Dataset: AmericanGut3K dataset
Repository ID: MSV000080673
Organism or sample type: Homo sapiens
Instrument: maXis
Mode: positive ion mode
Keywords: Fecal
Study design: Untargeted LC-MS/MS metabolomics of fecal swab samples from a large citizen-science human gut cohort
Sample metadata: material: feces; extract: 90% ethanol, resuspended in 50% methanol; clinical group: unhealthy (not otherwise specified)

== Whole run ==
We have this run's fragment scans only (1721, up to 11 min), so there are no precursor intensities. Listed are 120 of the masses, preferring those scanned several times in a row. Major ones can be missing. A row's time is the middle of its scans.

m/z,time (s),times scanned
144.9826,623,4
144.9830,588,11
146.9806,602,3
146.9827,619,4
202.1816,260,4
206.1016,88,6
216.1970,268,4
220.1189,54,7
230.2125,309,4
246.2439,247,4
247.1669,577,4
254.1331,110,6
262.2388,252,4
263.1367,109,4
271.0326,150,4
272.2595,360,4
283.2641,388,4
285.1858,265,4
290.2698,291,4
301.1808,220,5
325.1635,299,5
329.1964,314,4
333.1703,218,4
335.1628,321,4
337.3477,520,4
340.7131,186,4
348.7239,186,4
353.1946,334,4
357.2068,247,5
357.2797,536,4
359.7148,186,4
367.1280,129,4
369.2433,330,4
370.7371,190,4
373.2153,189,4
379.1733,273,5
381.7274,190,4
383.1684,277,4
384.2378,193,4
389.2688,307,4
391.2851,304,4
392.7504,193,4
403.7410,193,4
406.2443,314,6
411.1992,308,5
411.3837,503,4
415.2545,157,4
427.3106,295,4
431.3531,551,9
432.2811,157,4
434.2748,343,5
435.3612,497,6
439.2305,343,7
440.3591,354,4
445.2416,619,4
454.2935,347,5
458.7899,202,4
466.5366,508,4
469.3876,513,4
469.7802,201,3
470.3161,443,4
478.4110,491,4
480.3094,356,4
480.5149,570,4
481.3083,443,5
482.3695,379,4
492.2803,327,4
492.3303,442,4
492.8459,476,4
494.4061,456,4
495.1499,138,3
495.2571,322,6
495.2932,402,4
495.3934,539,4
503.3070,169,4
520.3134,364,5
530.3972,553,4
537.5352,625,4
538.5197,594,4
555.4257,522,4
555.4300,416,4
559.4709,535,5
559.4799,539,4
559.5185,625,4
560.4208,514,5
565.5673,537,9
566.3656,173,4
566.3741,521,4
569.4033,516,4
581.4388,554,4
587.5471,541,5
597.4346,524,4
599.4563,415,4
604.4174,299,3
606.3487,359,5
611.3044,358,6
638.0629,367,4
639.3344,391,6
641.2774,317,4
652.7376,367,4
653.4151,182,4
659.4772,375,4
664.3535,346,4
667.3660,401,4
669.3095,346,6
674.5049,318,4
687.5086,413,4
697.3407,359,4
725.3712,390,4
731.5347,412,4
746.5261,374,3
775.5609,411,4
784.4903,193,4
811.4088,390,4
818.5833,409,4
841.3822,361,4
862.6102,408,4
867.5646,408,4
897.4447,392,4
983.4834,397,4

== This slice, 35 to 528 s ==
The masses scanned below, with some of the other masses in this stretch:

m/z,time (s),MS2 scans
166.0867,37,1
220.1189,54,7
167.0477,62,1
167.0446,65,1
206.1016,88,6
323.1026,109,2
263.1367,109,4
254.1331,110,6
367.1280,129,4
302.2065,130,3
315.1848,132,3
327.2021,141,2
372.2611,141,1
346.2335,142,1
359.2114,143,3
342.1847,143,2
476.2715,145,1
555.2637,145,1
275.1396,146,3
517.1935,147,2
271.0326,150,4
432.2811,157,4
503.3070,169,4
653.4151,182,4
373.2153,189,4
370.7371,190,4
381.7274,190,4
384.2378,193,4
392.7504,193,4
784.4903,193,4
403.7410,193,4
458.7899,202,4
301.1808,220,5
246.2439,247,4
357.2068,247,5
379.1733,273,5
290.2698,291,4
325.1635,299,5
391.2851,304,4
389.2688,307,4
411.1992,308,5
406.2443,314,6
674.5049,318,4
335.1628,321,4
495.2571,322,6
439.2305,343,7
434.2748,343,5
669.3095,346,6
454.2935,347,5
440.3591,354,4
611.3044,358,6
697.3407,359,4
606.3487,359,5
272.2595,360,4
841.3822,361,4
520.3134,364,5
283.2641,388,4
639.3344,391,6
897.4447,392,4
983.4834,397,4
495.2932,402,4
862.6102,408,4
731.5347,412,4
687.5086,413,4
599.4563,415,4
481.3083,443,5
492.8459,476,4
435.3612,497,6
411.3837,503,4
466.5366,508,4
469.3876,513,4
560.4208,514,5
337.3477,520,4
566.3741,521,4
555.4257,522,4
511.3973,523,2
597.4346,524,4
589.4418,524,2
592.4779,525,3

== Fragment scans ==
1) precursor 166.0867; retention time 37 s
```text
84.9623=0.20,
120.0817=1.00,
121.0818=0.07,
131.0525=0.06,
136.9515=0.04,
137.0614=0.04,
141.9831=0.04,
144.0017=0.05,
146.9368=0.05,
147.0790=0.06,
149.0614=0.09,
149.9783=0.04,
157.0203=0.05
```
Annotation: Tentative composition C9H12NO2+. This scan alone may not settle the call.

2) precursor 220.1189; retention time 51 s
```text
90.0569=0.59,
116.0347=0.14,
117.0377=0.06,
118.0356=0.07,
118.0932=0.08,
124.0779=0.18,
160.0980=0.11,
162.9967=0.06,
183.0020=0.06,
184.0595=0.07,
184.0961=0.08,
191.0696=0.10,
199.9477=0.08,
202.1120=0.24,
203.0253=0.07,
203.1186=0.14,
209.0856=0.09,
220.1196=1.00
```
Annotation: Mass differences fit C2H4O2 to 160.0980. By mass alone: 116.0347 C4H6NO3+.

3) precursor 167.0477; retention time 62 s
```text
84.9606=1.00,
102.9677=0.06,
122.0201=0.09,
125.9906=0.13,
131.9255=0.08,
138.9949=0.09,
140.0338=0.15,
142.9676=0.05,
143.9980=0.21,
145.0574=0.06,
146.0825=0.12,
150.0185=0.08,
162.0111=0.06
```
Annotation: Reads as calcium adduct ion (CaC4H12N2ONa+).

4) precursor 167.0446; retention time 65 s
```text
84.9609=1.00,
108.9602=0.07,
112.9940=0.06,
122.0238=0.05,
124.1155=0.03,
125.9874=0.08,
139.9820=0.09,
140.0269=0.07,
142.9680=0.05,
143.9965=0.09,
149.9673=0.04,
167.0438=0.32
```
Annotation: Tentative composition C7H7N2O3+. This scan alone may not settle the call. Much of the strong signal is not assigned to this ion.

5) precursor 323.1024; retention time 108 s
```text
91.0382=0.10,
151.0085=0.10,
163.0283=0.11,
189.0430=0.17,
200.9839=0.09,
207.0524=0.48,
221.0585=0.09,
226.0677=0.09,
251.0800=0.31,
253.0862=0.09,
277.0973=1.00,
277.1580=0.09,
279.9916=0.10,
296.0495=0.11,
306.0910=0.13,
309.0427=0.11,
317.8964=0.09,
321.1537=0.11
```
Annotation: Likely formula C18H14N2O4 ([M+H]+, ion C18H15N2O4+).
Peak formulas, by exact mass: 91.0382 C3H7O3+; 207.0524 C10H9NO4+•; 221.0585 C15H9O2+; 251.0800 C15H11N2O2+ (loss of C3H4O2); 277.0973 C17H13N2O2+ (loss of CH2O2)

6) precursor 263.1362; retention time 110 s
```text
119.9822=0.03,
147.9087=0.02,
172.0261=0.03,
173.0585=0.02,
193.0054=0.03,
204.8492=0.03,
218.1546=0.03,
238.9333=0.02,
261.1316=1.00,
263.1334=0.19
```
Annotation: Tentative composition C12H20N2NaO3+. This ion alone may not settle the call.

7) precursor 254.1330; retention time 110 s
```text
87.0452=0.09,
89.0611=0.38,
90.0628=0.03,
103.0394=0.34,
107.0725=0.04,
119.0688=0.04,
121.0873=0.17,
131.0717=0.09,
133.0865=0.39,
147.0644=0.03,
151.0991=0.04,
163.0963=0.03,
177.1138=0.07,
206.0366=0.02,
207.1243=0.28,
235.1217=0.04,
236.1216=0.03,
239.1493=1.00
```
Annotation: Not annotated.

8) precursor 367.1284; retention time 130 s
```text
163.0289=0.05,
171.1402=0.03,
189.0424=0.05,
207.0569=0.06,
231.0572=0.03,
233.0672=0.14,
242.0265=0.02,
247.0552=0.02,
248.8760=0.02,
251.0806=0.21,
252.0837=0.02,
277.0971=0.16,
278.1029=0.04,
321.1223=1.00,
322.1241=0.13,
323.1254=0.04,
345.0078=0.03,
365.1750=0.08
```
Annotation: Likely formula C20H18N2O5 ([M+H]+, ion C20H19N2O5+). This scan alone may not settle the call.
Peak formulas, by exact mass: 233.0672 C12H11NO4+•; 251.0806 C15H11N2O2+; 277.0971 C17H13N2O2+ (loss of C3H6O3); 321.1223 C19H17N2O3+ (loss of CH2O2)

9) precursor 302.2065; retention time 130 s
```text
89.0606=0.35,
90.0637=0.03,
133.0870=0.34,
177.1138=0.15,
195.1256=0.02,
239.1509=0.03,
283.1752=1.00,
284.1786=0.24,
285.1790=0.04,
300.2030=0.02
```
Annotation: Reads as magnesium adduct ion (MgC16H31O2Na+).

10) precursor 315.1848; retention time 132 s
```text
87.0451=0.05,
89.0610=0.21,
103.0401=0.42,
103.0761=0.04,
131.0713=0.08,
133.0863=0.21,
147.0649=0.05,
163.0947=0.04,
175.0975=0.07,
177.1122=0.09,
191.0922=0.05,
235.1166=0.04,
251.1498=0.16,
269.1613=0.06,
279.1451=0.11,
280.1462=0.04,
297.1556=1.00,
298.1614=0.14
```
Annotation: Reads as magnesium adduct ion (MgC15H31O3S+).

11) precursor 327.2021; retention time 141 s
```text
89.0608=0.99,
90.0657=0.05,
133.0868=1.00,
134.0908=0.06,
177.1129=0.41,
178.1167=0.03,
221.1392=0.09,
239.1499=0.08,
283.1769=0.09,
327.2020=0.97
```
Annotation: Ion formula C14H31O8+; adduct and structure open. This scan alone may not settle the call.

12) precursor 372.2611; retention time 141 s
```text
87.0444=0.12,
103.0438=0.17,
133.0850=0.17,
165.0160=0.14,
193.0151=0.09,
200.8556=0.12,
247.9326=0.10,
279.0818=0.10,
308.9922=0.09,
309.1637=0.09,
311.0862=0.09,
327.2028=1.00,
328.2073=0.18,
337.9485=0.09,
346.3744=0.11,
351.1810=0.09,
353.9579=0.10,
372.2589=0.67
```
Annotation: Mass differences fit C2H7N to 327.2028. By mass alone: 87.0444 C4H7O2+.

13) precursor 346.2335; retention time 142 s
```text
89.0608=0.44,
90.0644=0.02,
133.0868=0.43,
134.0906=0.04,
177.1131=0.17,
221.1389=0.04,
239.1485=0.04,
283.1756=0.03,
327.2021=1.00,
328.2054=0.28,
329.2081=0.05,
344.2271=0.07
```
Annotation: Tentative composition C14H34NO8+. The selected precursor is its M+2 isotope peak.

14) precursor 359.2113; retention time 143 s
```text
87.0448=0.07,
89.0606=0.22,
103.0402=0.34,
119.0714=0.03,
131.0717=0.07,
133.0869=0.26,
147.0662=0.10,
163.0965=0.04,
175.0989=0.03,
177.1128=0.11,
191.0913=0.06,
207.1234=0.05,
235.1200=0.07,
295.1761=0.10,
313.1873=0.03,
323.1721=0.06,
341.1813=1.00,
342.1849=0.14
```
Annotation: Reads as magnesium adduct ion (MgC17H35O4S+).

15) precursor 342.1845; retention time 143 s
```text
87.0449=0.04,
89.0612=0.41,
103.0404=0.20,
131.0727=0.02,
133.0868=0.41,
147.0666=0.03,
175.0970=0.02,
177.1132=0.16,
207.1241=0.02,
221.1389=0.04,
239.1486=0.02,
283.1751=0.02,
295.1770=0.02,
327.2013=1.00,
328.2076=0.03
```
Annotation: Reads as magnesium adduct ion (MgC18H28N3S+).

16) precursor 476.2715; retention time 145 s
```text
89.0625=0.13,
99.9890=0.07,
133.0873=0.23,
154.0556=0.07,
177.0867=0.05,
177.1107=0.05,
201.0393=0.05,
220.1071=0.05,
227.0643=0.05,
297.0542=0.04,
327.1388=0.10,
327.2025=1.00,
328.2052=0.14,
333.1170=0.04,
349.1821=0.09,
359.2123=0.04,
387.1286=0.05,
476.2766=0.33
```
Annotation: Tentative composition C20H38N5O8+. The call may need more than this one scan.
Peak formulas, by exact mass: 177.0867 C6H13N2O4+; 220.1071 C11H14N3O2+; 359.2123 C12H31N4O8+

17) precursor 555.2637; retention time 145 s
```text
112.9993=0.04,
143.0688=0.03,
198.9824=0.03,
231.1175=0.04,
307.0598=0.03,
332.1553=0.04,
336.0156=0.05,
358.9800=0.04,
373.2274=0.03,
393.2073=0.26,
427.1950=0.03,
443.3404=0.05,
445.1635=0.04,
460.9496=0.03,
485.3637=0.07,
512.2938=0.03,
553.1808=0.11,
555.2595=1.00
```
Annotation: Tentative composition C22H44NaO14+. This scan alone may not settle the call.

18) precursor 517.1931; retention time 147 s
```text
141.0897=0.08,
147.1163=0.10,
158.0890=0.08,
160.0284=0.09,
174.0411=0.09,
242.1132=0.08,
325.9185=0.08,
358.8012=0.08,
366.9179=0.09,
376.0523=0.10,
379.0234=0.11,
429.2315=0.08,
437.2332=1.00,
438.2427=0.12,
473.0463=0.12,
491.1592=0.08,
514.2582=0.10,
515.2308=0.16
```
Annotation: Mass differences fit SO3 to 437.2332. By mass alone: 147.1163 C11H15+.

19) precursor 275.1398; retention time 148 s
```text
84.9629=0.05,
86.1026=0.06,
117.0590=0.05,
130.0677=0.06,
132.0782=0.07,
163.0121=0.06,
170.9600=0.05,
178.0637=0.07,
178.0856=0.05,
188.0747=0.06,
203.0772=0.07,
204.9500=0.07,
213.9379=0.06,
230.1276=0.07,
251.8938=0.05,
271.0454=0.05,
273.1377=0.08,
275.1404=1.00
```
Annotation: Tentative composition C15H19N2O3+. This scan alone may not settle the call.

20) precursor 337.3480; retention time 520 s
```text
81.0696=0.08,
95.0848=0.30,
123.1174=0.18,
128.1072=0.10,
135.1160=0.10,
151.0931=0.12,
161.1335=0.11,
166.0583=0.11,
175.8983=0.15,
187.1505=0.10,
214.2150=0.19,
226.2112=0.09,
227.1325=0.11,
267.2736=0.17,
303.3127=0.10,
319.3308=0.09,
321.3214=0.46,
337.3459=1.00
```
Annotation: Tentative composition C23H45O+. This scan alone may not settle the call.

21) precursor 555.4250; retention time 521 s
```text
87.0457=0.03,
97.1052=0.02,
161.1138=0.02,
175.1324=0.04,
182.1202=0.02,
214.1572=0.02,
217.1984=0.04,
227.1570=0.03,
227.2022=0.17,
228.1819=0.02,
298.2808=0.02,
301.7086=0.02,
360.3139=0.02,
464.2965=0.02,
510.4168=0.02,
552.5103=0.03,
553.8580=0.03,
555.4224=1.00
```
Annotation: Ion formula C30H60NaO7+; adduct and structure open. This scan alone may not settle the call.

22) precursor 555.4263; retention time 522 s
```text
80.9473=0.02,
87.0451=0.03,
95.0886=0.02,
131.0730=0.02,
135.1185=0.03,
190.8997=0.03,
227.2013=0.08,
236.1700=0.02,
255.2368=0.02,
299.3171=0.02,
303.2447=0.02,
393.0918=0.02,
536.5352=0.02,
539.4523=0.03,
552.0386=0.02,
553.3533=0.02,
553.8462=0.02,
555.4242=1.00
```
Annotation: Tentative composition C30H60NaO7+. This scan alone may not settle the call.

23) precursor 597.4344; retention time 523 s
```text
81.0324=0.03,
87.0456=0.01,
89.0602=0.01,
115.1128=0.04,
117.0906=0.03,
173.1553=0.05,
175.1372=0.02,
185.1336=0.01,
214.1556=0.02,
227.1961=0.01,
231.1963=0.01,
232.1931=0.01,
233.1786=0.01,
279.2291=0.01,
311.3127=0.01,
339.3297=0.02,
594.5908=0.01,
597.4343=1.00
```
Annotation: Tentative composition C32H62NaO8+. This ion alone may not settle the call.

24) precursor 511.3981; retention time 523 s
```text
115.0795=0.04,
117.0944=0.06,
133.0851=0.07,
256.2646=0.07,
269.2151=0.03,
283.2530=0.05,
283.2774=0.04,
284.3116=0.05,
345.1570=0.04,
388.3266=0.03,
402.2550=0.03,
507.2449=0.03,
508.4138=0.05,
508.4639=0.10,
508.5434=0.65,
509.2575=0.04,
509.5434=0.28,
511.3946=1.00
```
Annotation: Tentative composition C28H56NaO6+. This scan alone may not settle the call. Much of the strong signal is not assigned to this ion.

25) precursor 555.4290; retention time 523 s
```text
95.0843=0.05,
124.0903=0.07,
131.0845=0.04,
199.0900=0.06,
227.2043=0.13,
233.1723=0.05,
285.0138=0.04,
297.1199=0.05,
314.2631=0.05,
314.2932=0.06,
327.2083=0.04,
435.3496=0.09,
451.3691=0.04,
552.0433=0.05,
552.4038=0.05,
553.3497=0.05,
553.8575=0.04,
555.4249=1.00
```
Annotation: By mass alone: 131.0845 C10H11+.

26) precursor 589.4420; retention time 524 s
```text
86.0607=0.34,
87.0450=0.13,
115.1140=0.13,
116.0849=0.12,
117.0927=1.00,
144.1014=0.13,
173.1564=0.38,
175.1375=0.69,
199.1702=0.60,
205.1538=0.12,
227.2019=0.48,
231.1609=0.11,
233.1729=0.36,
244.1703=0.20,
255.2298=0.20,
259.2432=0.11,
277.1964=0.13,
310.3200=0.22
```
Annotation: Tentative composition C36H61O6+. This scan alone may not settle the call. Much of the strong signal is not assigned to this ion.

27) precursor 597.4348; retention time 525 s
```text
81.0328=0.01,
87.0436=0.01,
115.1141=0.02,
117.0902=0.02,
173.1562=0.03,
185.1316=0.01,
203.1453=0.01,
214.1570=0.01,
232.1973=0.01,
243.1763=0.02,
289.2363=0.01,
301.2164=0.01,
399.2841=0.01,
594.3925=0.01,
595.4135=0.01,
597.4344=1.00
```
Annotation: Tentative composition C32H62NaO8+. This ion alone may not settle the call.

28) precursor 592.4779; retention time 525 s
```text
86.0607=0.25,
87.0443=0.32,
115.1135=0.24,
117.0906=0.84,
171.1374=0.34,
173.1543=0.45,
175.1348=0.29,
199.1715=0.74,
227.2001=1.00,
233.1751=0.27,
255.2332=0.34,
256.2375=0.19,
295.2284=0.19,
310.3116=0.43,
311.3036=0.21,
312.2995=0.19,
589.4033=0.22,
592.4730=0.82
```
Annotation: Tentative composition C32H66NO8+. This scan alone may not settle the call.
Peak formulas, by exact mass: 87.0443 C4H7O2+; 117.0906 C6H13O2+; 171.1374 C10H19O2+; 173.1543 C10H21O2+; 175.1348 C12H17N+•; 227.2001 C14H27O2+; 233.1751 C12H25O4+; 295.2284 C21H29N+•; 310.3116 C20H40NO+; 592.4730 C32H66NO8+ precursor

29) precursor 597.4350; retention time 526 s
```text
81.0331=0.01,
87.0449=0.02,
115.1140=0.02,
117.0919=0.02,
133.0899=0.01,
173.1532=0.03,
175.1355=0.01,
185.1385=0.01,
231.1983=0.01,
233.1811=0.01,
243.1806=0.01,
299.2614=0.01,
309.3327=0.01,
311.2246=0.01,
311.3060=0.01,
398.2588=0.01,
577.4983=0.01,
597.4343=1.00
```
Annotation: Tentative composition C32H62NaO8+. This ion alone may not settle the call.

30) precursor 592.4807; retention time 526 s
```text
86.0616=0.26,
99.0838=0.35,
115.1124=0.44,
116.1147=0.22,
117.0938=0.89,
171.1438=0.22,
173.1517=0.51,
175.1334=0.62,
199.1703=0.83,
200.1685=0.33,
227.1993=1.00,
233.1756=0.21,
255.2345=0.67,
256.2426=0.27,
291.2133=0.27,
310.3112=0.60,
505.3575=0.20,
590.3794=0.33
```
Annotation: Tentative composition C32H66NO8+. This scan alone may not settle the call.

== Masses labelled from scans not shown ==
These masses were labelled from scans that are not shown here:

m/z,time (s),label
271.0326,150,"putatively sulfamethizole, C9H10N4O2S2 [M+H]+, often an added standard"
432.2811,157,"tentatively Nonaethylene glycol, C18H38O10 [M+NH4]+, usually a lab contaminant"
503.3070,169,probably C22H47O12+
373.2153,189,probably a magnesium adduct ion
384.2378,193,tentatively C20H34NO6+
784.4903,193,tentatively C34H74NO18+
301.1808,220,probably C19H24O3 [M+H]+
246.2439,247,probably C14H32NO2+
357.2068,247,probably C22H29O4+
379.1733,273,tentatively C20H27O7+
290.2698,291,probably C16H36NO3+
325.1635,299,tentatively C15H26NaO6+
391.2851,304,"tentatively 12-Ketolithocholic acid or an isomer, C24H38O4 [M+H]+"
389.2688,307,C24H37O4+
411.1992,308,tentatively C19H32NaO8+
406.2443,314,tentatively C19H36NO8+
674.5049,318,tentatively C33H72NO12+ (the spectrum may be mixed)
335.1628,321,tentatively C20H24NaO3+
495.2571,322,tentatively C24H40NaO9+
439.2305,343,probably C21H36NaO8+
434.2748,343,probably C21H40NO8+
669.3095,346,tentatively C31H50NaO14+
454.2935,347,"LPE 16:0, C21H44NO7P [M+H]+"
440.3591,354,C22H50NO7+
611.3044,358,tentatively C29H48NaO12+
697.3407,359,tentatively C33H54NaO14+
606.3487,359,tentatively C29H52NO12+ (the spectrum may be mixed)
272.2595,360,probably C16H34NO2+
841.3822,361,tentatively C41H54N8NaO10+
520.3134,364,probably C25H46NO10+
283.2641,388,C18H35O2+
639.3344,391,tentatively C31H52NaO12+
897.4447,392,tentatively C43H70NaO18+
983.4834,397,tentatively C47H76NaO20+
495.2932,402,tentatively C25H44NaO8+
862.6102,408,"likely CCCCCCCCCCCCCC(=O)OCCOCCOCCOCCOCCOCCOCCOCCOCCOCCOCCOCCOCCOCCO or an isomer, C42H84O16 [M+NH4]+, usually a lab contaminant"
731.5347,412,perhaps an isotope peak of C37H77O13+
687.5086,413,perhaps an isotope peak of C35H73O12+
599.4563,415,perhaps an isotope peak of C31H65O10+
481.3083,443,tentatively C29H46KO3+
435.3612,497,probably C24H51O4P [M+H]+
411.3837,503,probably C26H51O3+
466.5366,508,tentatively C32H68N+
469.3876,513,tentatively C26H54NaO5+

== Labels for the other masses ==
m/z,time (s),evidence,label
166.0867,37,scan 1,tentatively C9H12NO2+
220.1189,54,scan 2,unknown
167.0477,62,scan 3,probably a calcium adduct ion
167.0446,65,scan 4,tentatively C7H7N2O3+ (the spectrum may be mixed)
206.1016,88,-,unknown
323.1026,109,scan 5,probably C18H14N2O4 [M+H]+
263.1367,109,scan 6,tentatively C12H20N2NaO3+
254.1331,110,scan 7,unknown
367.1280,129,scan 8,probably C20H18N2O5 [M+H]+
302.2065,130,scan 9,probably a magnesium adduct ion
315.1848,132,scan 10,"probably a magnesium adduct ion, in a PEG-type series, so probably a contaminant"
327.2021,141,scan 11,probably C14H31O8+
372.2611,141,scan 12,unknown
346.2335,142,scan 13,perhaps an isotope peak of C14H34NO8+
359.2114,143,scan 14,"probably a magnesium adduct ion, in a PEG-type series, so probably a contaminant"
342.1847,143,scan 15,"probably a magnesium adduct ion, in a PEG-type series, so probably a contaminant"
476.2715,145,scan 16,tentatively C20H38N5O8+
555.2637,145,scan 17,tentatively C22H44NaO14+
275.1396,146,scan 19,tentatively C15H19N2O3+
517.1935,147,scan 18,unknown
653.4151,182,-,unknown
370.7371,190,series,"probably an ethoxylated polymer, one of a series with steps of C2H4O"
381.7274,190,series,"probably an ethoxylated polymer, one of a series with steps of C2H4O"
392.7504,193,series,"probably an ethoxylated polymer, one of a series with steps of C2H4O"
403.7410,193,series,"probably an ethoxylated polymer, one of a series with steps of C2H4O"
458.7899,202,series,"probably an ethoxylated polymer, one of a series with steps of C2H4O"
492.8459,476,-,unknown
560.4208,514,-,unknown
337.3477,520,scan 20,tentatively C23H45O+
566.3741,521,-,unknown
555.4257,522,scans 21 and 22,probably C30H60NaO7+
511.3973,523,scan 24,tentatively C28H56NaO6+ (the spectrum may be mixed)
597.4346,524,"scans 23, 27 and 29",tentatively C32H62NaO8+
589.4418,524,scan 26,tentatively C36H61O6+ (the spectrum may be mixed)
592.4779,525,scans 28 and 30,tentatively C32H66NO8+